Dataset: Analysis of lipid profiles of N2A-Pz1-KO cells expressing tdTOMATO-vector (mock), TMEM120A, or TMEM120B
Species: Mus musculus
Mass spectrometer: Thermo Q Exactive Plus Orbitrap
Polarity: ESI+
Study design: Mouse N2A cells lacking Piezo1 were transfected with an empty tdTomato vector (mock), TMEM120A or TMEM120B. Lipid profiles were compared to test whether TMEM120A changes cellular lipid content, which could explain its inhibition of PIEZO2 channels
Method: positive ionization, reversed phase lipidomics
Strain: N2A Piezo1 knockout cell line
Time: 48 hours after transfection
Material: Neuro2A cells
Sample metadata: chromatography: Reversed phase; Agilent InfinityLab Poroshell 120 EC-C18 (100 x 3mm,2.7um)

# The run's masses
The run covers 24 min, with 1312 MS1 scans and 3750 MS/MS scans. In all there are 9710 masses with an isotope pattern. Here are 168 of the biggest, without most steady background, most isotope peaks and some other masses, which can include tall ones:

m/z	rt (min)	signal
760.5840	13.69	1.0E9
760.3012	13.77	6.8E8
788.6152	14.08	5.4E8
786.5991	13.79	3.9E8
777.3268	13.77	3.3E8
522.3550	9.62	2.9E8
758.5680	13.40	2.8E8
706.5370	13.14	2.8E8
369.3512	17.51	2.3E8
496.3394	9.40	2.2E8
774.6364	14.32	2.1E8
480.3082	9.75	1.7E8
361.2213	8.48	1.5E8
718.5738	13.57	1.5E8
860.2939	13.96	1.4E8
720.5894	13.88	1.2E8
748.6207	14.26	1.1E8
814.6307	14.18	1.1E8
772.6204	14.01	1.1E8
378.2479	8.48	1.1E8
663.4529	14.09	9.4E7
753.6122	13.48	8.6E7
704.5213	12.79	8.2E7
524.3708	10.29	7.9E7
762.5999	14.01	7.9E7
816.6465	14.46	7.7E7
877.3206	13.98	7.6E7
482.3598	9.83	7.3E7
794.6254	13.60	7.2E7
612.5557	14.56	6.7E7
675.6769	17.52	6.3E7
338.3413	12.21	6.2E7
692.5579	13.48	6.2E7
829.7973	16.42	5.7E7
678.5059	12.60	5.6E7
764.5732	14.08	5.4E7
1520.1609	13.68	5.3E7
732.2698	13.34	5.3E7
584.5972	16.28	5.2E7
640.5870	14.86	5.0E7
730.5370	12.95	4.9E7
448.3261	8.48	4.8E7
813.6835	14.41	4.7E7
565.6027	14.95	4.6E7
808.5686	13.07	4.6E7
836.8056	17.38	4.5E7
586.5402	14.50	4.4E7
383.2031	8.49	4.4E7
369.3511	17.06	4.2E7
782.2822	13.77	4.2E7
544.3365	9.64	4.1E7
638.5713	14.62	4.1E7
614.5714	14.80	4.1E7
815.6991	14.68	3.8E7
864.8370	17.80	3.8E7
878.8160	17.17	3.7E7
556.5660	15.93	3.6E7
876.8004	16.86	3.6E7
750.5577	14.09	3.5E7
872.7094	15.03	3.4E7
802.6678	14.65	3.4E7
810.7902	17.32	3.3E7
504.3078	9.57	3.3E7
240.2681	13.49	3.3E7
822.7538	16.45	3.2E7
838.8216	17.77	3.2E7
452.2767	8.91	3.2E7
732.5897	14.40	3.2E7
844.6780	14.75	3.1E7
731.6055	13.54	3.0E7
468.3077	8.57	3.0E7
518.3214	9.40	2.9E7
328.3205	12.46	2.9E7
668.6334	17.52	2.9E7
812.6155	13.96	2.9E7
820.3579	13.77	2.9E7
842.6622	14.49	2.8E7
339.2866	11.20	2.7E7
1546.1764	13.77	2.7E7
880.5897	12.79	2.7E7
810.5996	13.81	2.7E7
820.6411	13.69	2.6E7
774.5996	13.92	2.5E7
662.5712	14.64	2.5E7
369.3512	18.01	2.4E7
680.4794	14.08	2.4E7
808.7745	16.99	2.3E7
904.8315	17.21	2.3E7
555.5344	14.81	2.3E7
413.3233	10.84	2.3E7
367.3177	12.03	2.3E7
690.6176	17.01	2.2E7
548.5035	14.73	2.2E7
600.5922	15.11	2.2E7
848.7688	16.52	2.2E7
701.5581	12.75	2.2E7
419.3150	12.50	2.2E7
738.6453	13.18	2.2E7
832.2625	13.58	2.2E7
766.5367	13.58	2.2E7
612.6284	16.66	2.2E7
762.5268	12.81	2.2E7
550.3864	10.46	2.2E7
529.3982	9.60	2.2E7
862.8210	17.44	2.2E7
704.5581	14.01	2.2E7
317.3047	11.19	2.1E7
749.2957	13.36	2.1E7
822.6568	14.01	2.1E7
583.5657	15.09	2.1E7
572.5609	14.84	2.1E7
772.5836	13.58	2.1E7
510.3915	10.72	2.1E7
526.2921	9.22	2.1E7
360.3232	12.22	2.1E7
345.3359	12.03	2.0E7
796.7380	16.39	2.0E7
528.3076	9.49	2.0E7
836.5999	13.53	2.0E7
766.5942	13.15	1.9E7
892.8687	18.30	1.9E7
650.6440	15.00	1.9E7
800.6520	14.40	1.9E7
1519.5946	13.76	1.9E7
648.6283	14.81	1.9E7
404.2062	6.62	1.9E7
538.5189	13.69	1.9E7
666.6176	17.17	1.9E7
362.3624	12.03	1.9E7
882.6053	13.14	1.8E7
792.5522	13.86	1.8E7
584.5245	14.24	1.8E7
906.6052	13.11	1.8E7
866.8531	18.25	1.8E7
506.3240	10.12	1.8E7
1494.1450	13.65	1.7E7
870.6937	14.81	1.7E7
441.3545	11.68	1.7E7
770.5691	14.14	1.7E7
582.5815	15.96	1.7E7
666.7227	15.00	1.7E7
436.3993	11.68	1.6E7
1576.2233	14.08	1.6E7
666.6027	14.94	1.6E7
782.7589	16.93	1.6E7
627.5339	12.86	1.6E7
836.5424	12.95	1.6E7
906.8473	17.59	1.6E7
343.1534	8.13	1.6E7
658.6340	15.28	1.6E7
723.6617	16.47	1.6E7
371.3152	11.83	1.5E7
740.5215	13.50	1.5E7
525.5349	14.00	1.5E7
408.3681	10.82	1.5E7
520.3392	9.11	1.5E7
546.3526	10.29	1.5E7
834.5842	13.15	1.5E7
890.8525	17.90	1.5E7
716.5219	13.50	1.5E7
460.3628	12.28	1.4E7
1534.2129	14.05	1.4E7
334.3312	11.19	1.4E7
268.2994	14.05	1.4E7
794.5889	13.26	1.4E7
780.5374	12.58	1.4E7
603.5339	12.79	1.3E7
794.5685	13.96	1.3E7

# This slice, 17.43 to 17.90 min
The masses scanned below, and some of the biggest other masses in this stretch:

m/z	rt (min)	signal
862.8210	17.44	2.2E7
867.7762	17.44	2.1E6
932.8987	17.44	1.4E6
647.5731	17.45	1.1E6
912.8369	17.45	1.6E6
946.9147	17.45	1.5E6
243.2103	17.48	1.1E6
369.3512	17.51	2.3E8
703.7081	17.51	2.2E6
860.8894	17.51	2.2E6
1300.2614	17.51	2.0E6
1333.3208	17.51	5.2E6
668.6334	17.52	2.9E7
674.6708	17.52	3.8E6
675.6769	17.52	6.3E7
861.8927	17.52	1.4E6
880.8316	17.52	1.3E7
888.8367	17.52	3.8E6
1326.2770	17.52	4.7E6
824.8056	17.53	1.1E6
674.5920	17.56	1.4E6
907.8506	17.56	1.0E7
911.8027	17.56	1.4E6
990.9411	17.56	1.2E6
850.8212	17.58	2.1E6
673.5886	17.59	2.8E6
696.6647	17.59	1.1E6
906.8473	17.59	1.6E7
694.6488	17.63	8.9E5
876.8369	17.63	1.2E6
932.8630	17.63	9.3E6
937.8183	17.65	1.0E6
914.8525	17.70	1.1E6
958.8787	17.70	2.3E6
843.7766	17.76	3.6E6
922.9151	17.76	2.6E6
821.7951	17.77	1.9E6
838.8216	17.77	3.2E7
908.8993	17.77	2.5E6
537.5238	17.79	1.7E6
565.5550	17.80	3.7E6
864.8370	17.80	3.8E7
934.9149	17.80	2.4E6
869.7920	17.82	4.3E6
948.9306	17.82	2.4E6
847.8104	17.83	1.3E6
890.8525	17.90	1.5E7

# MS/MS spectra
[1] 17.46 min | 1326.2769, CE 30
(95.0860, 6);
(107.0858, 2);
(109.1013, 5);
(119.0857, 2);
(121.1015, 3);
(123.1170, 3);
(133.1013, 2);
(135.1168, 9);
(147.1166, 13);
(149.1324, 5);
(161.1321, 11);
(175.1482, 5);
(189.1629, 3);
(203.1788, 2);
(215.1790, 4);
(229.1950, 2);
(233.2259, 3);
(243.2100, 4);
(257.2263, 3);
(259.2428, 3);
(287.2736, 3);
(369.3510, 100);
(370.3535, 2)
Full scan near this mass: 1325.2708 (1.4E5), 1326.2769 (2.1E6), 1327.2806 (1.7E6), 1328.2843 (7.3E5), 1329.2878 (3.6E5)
Fragments with one fitting formula: 149.1324 C11H17+, 135.1168 C10H15+, 109.1013 C8H13+, 95.0860 C7H11+. No confident formula. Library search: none.

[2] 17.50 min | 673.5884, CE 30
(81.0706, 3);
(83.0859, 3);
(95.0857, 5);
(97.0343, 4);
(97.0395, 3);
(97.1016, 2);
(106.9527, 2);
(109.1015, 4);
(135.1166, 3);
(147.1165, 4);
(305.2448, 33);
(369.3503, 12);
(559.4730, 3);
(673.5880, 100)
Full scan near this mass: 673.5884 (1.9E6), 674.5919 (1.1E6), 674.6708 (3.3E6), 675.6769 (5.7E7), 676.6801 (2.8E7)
Ion formula probably C45H78NaO2+.

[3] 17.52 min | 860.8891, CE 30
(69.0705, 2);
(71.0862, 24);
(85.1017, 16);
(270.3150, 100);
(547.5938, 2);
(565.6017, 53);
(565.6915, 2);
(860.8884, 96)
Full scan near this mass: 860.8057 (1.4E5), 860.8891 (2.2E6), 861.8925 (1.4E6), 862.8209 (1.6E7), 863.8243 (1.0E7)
Fragments with one fitting formula: 85.1017 C6H13+, 71.0862 C5H11+. No confident formula. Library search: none.

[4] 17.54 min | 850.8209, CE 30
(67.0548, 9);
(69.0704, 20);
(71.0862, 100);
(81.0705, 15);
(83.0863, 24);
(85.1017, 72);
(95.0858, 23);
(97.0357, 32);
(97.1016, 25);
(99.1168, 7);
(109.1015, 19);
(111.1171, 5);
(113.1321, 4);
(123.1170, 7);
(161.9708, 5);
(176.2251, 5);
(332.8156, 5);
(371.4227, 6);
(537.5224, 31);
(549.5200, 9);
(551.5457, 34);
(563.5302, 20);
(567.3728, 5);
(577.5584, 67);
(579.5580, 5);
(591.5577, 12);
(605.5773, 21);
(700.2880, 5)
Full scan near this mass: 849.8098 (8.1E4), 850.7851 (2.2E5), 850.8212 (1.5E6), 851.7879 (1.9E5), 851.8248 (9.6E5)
Ion formula C54H108NO5+; adduct and structure open.
Peak formulas, by exact mass:
- 67.0548 C5H7+
- 69.0704 C5H9+
- 71.0862 C5H11+
- 81.0705 C6H9+
- 83.0863 C6H11+
- 85.1017 C6H13+
- 95.0858 C7H11+
- 97.1016 C7H13+
- 99.1168 C7H15+
- 109.1015 C8H13+
- 111.1171 C8H15+
- 113.1321 C8H17+
- 123.1170 C9H15+
- 577.5584 C38H73O3+

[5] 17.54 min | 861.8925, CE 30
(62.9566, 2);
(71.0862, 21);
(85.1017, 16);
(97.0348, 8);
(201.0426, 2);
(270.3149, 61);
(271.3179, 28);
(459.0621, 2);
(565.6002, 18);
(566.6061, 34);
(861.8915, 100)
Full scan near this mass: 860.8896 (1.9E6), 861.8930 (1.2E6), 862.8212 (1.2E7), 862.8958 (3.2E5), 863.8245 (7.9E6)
Fragments with one fitting formula: 85.1017 C6H13+, 71.0862 C5H11+. No confident formula. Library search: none.

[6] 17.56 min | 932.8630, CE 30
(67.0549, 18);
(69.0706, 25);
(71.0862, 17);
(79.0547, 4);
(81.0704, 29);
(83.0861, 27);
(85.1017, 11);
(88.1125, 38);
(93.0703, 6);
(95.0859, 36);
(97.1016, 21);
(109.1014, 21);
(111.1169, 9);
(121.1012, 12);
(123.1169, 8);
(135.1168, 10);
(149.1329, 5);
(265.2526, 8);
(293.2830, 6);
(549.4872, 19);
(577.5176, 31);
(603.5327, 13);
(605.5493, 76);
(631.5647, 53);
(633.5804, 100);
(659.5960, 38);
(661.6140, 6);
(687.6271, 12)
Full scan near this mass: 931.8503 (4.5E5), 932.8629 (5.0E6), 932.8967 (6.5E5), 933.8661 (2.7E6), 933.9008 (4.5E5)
Ion formula C59H114NO6+; adduct and structure open.

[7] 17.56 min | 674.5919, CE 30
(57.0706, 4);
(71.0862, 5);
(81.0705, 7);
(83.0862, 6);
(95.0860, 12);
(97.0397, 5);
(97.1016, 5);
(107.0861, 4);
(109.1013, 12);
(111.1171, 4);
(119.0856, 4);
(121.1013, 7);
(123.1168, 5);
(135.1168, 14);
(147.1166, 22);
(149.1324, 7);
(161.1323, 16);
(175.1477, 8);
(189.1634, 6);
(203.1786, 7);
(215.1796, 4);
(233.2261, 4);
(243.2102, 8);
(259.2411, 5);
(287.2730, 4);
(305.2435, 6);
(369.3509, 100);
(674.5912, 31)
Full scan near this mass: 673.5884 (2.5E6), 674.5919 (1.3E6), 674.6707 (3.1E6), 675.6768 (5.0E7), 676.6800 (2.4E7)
Probably CE 18:1, C45H78O2, as [M+Na]+. What was isolated is the M+1 isotope of that ion. The spectrum may be mixed.

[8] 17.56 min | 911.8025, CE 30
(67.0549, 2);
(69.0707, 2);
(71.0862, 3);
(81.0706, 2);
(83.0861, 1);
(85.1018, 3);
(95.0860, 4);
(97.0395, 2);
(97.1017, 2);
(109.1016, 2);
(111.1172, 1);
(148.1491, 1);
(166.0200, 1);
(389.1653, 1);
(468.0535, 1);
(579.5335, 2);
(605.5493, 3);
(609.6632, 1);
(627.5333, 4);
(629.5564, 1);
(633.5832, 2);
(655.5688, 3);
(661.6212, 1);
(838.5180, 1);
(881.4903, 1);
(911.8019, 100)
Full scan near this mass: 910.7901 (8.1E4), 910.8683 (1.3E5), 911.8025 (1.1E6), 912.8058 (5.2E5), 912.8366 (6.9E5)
Ion C57H108NaO6+, likely [M+Na]+ of C57H108O6; structure open. Likely class: Glycerolipids.
Peak formulas, by exact mass:
- 67.0549 C5H7+
- 69.0707 C5H9+
- 71.0862 C5H11+
- 81.0706 C6H9+
- 83.0861 C6H11+
- 85.1018 C6H13+
- 95.0860 C7H11+
- 97.1017 C7H13+
- 109.1016 C8H13+
- 111.1172 C8H15+
- 579.5335 C35H72NaO4+
- 605.5493 C37H74NaO4+
- 627.5333 C39H72NaO4+
- 633.5832 C41H77O4+
- 911.8019 precursor

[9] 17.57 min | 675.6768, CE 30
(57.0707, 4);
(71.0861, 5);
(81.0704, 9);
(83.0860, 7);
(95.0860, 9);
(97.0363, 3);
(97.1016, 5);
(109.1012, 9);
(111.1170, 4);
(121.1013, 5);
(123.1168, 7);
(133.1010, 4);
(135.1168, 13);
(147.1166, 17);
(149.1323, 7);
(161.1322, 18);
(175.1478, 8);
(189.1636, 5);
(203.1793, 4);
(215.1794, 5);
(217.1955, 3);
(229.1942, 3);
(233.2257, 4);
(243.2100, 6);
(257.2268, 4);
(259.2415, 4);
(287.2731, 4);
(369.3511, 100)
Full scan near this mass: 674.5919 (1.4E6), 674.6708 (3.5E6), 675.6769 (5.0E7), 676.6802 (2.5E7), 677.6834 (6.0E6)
Fragments with one fitting formula: 135.1168 C10H15+, 123.1168 C9H15+, 121.1013 C9H13+, 109.1012 C8H13+, 95.0860 C7H11+, 83.0860 C6H11+, 81.0704 C6H9+. No confident formula. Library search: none.

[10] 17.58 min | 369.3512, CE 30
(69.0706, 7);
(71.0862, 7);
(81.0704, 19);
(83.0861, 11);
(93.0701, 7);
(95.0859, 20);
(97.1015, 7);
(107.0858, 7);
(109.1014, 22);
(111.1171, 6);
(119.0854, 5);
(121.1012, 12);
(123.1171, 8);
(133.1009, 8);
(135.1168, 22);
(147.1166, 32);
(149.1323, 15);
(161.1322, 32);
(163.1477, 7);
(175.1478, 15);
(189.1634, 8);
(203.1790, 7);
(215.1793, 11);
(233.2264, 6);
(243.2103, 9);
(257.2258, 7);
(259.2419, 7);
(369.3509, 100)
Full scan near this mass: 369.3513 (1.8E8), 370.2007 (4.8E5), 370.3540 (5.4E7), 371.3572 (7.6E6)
Tentatively 5-beta-cholestan-3-beta,6-beta-diol, CC(C)CCCC(C)C1CCC2C3CC(O)C4CC(O)CCC4(C)C3CCC12C or a related isomer (C27H48O2, [M+H-2H2O]+).
Peak formulas, by exact mass:
- 69.0706 C5H9+
- 71.0862 C5H11+
- 81.0704 C6H9+
- 83.0861 C6H11+
- 93.0701 C7H9+
- 95.0859 C7H11+
- 97.1015 C7H13+
- 107.0858 C8H11+
- 109.1014 C8H13+
- 111.1171 C8H15+
- 119.0854 C9H11+
- 121.1012 C9H13+
- 123.1171 C9H15+
- 133.1009 C10H13+
- 135.1168 C10H15+
- 147.1166 C11H15+
- 149.1323 C11H17+
- 161.1322 C12H17+
- 163.1477 C12H19+
- 175.1478 C13H19+
- 189.1634 C14H21+
- 203.1790 C15H23+
- 215.1793 C16H23+
- 233.2264 C17H29+
- 259.2419 C19H31+
- 369.3509 precursor

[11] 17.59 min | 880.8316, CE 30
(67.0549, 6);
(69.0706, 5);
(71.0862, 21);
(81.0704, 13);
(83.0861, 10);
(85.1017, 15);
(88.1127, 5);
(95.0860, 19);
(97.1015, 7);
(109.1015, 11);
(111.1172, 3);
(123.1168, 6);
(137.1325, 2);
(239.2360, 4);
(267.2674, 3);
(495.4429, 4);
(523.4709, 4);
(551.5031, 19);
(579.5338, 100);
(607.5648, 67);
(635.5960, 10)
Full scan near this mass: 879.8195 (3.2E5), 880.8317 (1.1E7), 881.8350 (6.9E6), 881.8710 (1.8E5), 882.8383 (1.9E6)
[M+NH4]+ of TG 52:0, C55H106O6 (rule-based lipid annotation).
Peak formulas, by exact mass:
- 67.0549 C5H7+
- 69.0706 C5H9+
- 71.0862 C5H11+
- 81.0704 C6H9+
- 83.0861 C6H11+
- 85.1017 C6H13+
- 88.1127 C5H14N+
- 95.0860 C7H11+
- 97.1015 C7H13+
- 109.1015 C8H13+
- 123.1168 C9H15+

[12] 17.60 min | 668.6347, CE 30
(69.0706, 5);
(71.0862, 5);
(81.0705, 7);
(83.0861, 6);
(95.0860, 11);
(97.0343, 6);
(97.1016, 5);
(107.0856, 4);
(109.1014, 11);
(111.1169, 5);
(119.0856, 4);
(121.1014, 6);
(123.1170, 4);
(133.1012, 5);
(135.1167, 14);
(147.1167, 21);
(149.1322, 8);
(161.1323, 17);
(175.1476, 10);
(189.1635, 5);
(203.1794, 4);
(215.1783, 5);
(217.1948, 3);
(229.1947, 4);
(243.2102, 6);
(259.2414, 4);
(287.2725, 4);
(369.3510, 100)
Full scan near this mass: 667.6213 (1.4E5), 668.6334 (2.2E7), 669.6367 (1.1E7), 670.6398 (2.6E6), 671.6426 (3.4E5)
[M+NH4]+ of CE 18:1, C45H78O2 (rule-based lipid annotation).
Peak formulas, by exact mass:
- 69.0706 C5H9+
- 71.0862 C5H11+
- 81.0705 C6H9+
- 83.0861 C6H11+
- 95.0860 C7H11+
- 97.1016 C7H13+
- 107.0856 C8H11+
- 109.1014 C8H13+
- 111.1169 C8H15+
- 121.1014 C9H13+
- 123.1170 C9H15+
- 133.1012 C10H13+
- 135.1167 C10H15+
- 147.1167 C11H15+
- 149.1322 C11H17+
- 161.1323 C12H17+
- 175.1476 C13H19+
- 189.1635 C14H21+
- 203.1794 C15H23+

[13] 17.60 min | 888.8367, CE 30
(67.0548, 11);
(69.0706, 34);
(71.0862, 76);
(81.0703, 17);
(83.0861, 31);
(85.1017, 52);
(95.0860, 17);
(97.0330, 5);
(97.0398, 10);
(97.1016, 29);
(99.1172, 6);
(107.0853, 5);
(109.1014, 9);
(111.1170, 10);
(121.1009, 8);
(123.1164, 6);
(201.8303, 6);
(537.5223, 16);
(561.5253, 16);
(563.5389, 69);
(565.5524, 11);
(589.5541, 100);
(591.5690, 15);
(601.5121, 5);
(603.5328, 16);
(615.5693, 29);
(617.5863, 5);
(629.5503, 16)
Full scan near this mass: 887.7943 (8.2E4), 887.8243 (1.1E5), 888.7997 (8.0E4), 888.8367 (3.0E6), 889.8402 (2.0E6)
Ion formula C57H110NO5+; adduct and structure open. Likely class: Glycerolipids.
Peak formulas, by exact mass:
- 67.0548 C5H7+
- 69.0706 C5H9+
- 71.0862 C5H11+
- 81.0703 C6H9+
- 83.0861 C6H11+
- 85.1017 C6H13+
- 95.0860 C7H11+
- 97.1016 C7H13+
- 99.1172 C7H15+
- 107.0853 C8H11+
- 109.1014 C8H13+
- 111.1170 C8H15+
- 121.1009 C9H13+
- 123.1164 C9H15+
- 561.5253 C37H69O3+

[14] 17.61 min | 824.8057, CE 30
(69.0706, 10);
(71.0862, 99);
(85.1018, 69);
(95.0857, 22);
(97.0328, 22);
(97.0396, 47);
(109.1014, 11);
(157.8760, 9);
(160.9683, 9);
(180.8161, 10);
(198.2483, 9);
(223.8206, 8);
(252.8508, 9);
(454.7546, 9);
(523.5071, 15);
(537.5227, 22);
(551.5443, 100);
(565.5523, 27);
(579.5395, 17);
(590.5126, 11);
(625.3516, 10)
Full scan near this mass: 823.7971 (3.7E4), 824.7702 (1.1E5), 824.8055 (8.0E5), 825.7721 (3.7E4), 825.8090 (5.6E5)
Fragments with one fitting formula: 109.1014 C8H13+, 97.0396 C4H5N2O+, 95.0857 C7H11+, 85.1018 C6H13+. No confident formula. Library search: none.

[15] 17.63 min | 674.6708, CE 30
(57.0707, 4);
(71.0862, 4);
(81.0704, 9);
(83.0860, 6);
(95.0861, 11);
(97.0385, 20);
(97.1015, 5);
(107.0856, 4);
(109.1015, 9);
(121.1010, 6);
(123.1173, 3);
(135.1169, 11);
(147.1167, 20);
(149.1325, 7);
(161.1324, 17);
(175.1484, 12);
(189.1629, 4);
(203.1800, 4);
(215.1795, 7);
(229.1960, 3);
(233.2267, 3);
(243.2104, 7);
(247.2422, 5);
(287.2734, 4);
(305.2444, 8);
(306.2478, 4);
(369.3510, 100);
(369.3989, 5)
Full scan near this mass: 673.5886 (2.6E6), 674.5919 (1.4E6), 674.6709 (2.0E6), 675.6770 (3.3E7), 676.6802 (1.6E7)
Fragments with one fitting formula: 149.1325 C11H17+, 147.1167 C11H15+, 135.1169 C10H15+, 121.1010 C9H13+, 109.1015 C8H13+, 97.1015 C7H13+, 95.0861 C7H11+, 83.0860 C6H11+, 81.0704 C6H9+. No confident formula. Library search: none.

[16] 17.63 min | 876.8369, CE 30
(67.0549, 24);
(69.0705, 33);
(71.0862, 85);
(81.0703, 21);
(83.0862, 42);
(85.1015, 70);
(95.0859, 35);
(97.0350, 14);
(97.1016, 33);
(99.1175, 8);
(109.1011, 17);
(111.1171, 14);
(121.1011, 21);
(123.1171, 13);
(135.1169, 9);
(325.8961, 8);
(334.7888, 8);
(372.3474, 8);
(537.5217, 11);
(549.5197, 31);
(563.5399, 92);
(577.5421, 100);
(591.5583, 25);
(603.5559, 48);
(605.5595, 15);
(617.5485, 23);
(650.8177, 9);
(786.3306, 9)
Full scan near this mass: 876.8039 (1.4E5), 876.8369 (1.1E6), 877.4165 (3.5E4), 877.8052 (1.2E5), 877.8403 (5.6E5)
Ion formula probably C56H110NO5+. The call may need more than this one scan.
Peak formulas, by exact mass:
- 67.0549 C5H7+
- 69.0705 C5H9+
- 71.0862 C5H11+
- 81.0703 C6H9+
- 83.0862 C6H11+
- 85.1015 C6H13+
- 95.0859 C7H11+
- 97.1016 C7H13+
- 99.1175 C7H15+
- 109.1011 C8H13+
- 111.1171 C8H15+
- 121.1011 C9H13+
- 123.1171 C9H15+
- 135.1169 C10H15+
- 372.3474 C22H46NO3+
- 563.5399 C37H71O3+

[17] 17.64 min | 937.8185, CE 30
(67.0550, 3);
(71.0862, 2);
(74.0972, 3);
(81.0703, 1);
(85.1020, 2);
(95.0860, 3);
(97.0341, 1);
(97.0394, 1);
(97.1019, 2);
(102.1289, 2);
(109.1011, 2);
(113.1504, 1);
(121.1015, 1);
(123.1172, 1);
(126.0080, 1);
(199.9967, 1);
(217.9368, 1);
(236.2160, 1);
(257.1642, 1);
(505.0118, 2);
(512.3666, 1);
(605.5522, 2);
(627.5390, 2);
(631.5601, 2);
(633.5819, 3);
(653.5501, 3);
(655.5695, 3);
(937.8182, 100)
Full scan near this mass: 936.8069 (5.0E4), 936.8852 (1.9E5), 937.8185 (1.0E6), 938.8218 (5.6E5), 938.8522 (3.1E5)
Ion C59H110NaO6+, likely [M+Na]+ of C59H110O6; structure open.
Peak formulas, by exact mass:
- 67.0550 C5H7+
- 71.0862 C5H11+
- 81.0703 C6H9+
- 85.1020 C6H13+
- 95.0860 C7H11+
- 97.1019 C7H13+
- 109.1011 C8H13+
- 121.1015 C9H13+
- 123.1172 C9H15+
- 605.5522 C39H73O4+
- 653.5501 C41H74NaO4+
- 655.5695 C43H75O4+
- 937.8182 precursor

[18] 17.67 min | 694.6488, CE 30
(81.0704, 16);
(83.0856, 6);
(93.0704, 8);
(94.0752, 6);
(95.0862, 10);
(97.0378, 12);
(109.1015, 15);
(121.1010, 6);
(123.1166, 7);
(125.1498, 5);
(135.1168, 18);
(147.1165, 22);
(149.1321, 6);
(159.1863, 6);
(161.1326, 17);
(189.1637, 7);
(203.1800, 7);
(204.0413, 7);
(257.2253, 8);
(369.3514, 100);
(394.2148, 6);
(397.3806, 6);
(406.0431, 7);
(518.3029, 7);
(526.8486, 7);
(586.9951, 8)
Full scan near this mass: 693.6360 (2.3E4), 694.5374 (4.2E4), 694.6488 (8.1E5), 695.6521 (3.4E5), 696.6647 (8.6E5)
Level 3: CE 20:2 | C47H80O2 | [M+NH4]+. Double-bond position and branching are not determined.
Peak formulas, by exact mass:
- 81.0704 C6H9+
- 83.0856 C6H11+
- 93.0704 C7H9+
- 95.0862 C7H11+
- 109.1015 C8H13+
- 121.1010 C9H13+
- 123.1166 C9H15+
- 135.1168 C10H15+
- 147.1165 C11H15+
- 149.1321 C11H17+
- 161.1326 C12H17+
- 189.1637 C14H21+
- 203.1800 C15H23+
- 369.3514 C27H45+

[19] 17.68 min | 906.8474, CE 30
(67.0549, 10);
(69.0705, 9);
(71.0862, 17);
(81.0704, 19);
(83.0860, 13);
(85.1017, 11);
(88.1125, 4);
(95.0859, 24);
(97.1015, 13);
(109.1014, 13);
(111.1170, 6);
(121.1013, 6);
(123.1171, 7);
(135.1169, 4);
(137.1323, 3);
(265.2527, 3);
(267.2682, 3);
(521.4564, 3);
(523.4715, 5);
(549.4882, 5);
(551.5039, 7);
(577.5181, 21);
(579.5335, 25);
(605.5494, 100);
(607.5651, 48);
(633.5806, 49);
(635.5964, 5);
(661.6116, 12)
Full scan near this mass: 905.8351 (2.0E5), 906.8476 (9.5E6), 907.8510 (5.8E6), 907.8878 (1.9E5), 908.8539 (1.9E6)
Comes out with scan 8, and together they fit one molecule, C57H108O6, as [M+Na]+ there and [M+NH4]+ here. triacylglycerol; TG 54:1; C57H108O6; [M+NH4]+. Sum composition; the individual chains are not resolved.
Peak formulas, by exact mass:
- 67.0549 C5H7+
- 69.0705 C5H9+
- 71.0862 C5H11+
- 81.0704 C6H9+
- 83.0860 C6H11+
- 85.1017 C6H13+
- 88.1125 C5H14N+
- 95.0859 C7H11+
- 97.1015 C7H13+
- 109.1014 C8H13+
- 111.1170 C8H15+
- 121.1013 C9H13+
- 123.1171 C9H15+
- 135.1169 C10H15+
- 549.4882 C35H65O4+
- 551.5039 C35H67O4+

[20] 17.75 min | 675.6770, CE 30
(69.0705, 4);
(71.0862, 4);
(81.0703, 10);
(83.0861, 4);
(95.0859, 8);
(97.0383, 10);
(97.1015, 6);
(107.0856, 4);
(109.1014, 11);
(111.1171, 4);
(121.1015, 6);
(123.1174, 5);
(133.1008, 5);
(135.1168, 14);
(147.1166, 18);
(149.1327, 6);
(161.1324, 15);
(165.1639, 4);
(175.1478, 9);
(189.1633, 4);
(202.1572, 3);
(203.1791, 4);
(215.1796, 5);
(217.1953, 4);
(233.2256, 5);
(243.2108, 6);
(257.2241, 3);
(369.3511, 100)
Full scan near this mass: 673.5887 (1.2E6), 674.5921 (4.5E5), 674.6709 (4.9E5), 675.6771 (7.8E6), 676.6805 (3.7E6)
Fragments with one fitting formula: 161.1324 C12H17+, 149.1327 C11H17+, 135.1168 C10H15+, 121.1015 C9H13+, 109.1014 C8H13+, 97.1015 C7H13+, 95.0859 C7H11+, 81.0703 C6H9+. No confident formula. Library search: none.

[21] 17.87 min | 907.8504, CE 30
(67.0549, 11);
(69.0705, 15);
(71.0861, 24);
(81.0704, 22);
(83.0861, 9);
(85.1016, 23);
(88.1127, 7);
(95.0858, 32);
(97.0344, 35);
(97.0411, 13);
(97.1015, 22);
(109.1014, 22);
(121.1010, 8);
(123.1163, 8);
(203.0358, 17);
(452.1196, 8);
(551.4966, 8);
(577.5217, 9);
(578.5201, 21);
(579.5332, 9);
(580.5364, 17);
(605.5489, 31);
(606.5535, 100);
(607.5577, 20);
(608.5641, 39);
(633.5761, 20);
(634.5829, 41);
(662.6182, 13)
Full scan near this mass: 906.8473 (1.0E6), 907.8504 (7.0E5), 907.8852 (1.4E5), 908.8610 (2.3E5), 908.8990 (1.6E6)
Ion formula C57H112NO6+; adduct and structure open. What was isolated is the M+1 isotope of that ion.

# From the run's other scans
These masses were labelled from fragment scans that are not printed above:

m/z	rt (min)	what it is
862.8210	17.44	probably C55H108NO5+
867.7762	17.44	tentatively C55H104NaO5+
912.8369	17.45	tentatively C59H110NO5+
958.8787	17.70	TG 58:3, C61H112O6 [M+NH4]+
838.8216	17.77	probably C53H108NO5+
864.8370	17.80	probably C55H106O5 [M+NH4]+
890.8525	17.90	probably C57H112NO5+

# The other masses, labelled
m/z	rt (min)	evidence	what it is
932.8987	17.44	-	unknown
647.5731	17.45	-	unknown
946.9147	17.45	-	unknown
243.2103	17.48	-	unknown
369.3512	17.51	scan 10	tentatively 5-beta-cholestan-3-beta,6-beta-diol or an isomer, C27H48O2 [M+H-2H2O]+
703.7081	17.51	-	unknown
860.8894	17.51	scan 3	unknown
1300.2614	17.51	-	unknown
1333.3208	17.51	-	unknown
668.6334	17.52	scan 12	CE 18:1, C45H78O2 [M+NH4]+
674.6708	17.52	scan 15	unknown
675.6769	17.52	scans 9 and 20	unknown
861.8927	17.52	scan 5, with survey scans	probably an isotope peak of 860.8894
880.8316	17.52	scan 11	TG 52:0, C55H106O6 [M+NH4]+
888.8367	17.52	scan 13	C57H110NO5+
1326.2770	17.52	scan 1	unknown
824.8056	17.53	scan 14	unknown
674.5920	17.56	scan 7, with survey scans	probably an isotope peak of 673.5886
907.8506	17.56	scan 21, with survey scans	probably an isotope peak of 906.8473
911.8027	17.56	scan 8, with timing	probably [M+Na]+ of the molecule that gives 906.8473 (TG 54:1)
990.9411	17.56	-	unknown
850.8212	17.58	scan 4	C54H108NO5+
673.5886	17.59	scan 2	tentatively C45H78NaO2+
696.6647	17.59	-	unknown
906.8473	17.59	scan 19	TG 54:1, C57H108O6 [M+NH4]+
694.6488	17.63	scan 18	CE 20:2, C47H80O2 [M+NH4]+
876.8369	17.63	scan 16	tentatively C56H110NO5+
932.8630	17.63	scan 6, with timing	probably [M+NH4]+ of the molecule that gives 937.8183 (C59H110O6)
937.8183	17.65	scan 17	probably C59H110O6 [M+Na]+
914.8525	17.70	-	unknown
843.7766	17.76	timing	probably [M+Na]+ of the molecule that gives 838.8216 (C53H104O5)
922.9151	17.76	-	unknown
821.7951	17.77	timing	probably [M+H]+ of the molecule that gives 838.8216 (C53H104O5)
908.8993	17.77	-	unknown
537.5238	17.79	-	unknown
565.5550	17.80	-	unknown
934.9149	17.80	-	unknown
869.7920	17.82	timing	probably [M+Na]+ of the molecule that gives 864.8370 (C55H106O5)
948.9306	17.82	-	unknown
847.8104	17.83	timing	probably [M+H]+ of the molecule that gives 864.8370 (C55H106O5)

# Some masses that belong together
- At 17.59 min, 2 masses probably come from one molecule, TG 54:1 (C57H108O6): 906.8473 [M+NH4]+ and 911.8027 [M+Na]+.
- At 17.65 min, 2 masses probably come from one molecule, C59H110O6: 937.8183 [M+Na]+ and 932.8630 [M+NH4]+.
- At 17.77 min, 3 masses probably come from one molecule, C53H104O5: 838.8216 [M+NH4]+, 821.7951 [M+H]+ and 843.7766 [M+Na]+.
- At 17.80 min, 3 masses probably come from one molecule, C55H106O5: 864.8370 [M+NH4]+, 847.8104 [M+H]+ and 869.7920 [M+Na]+.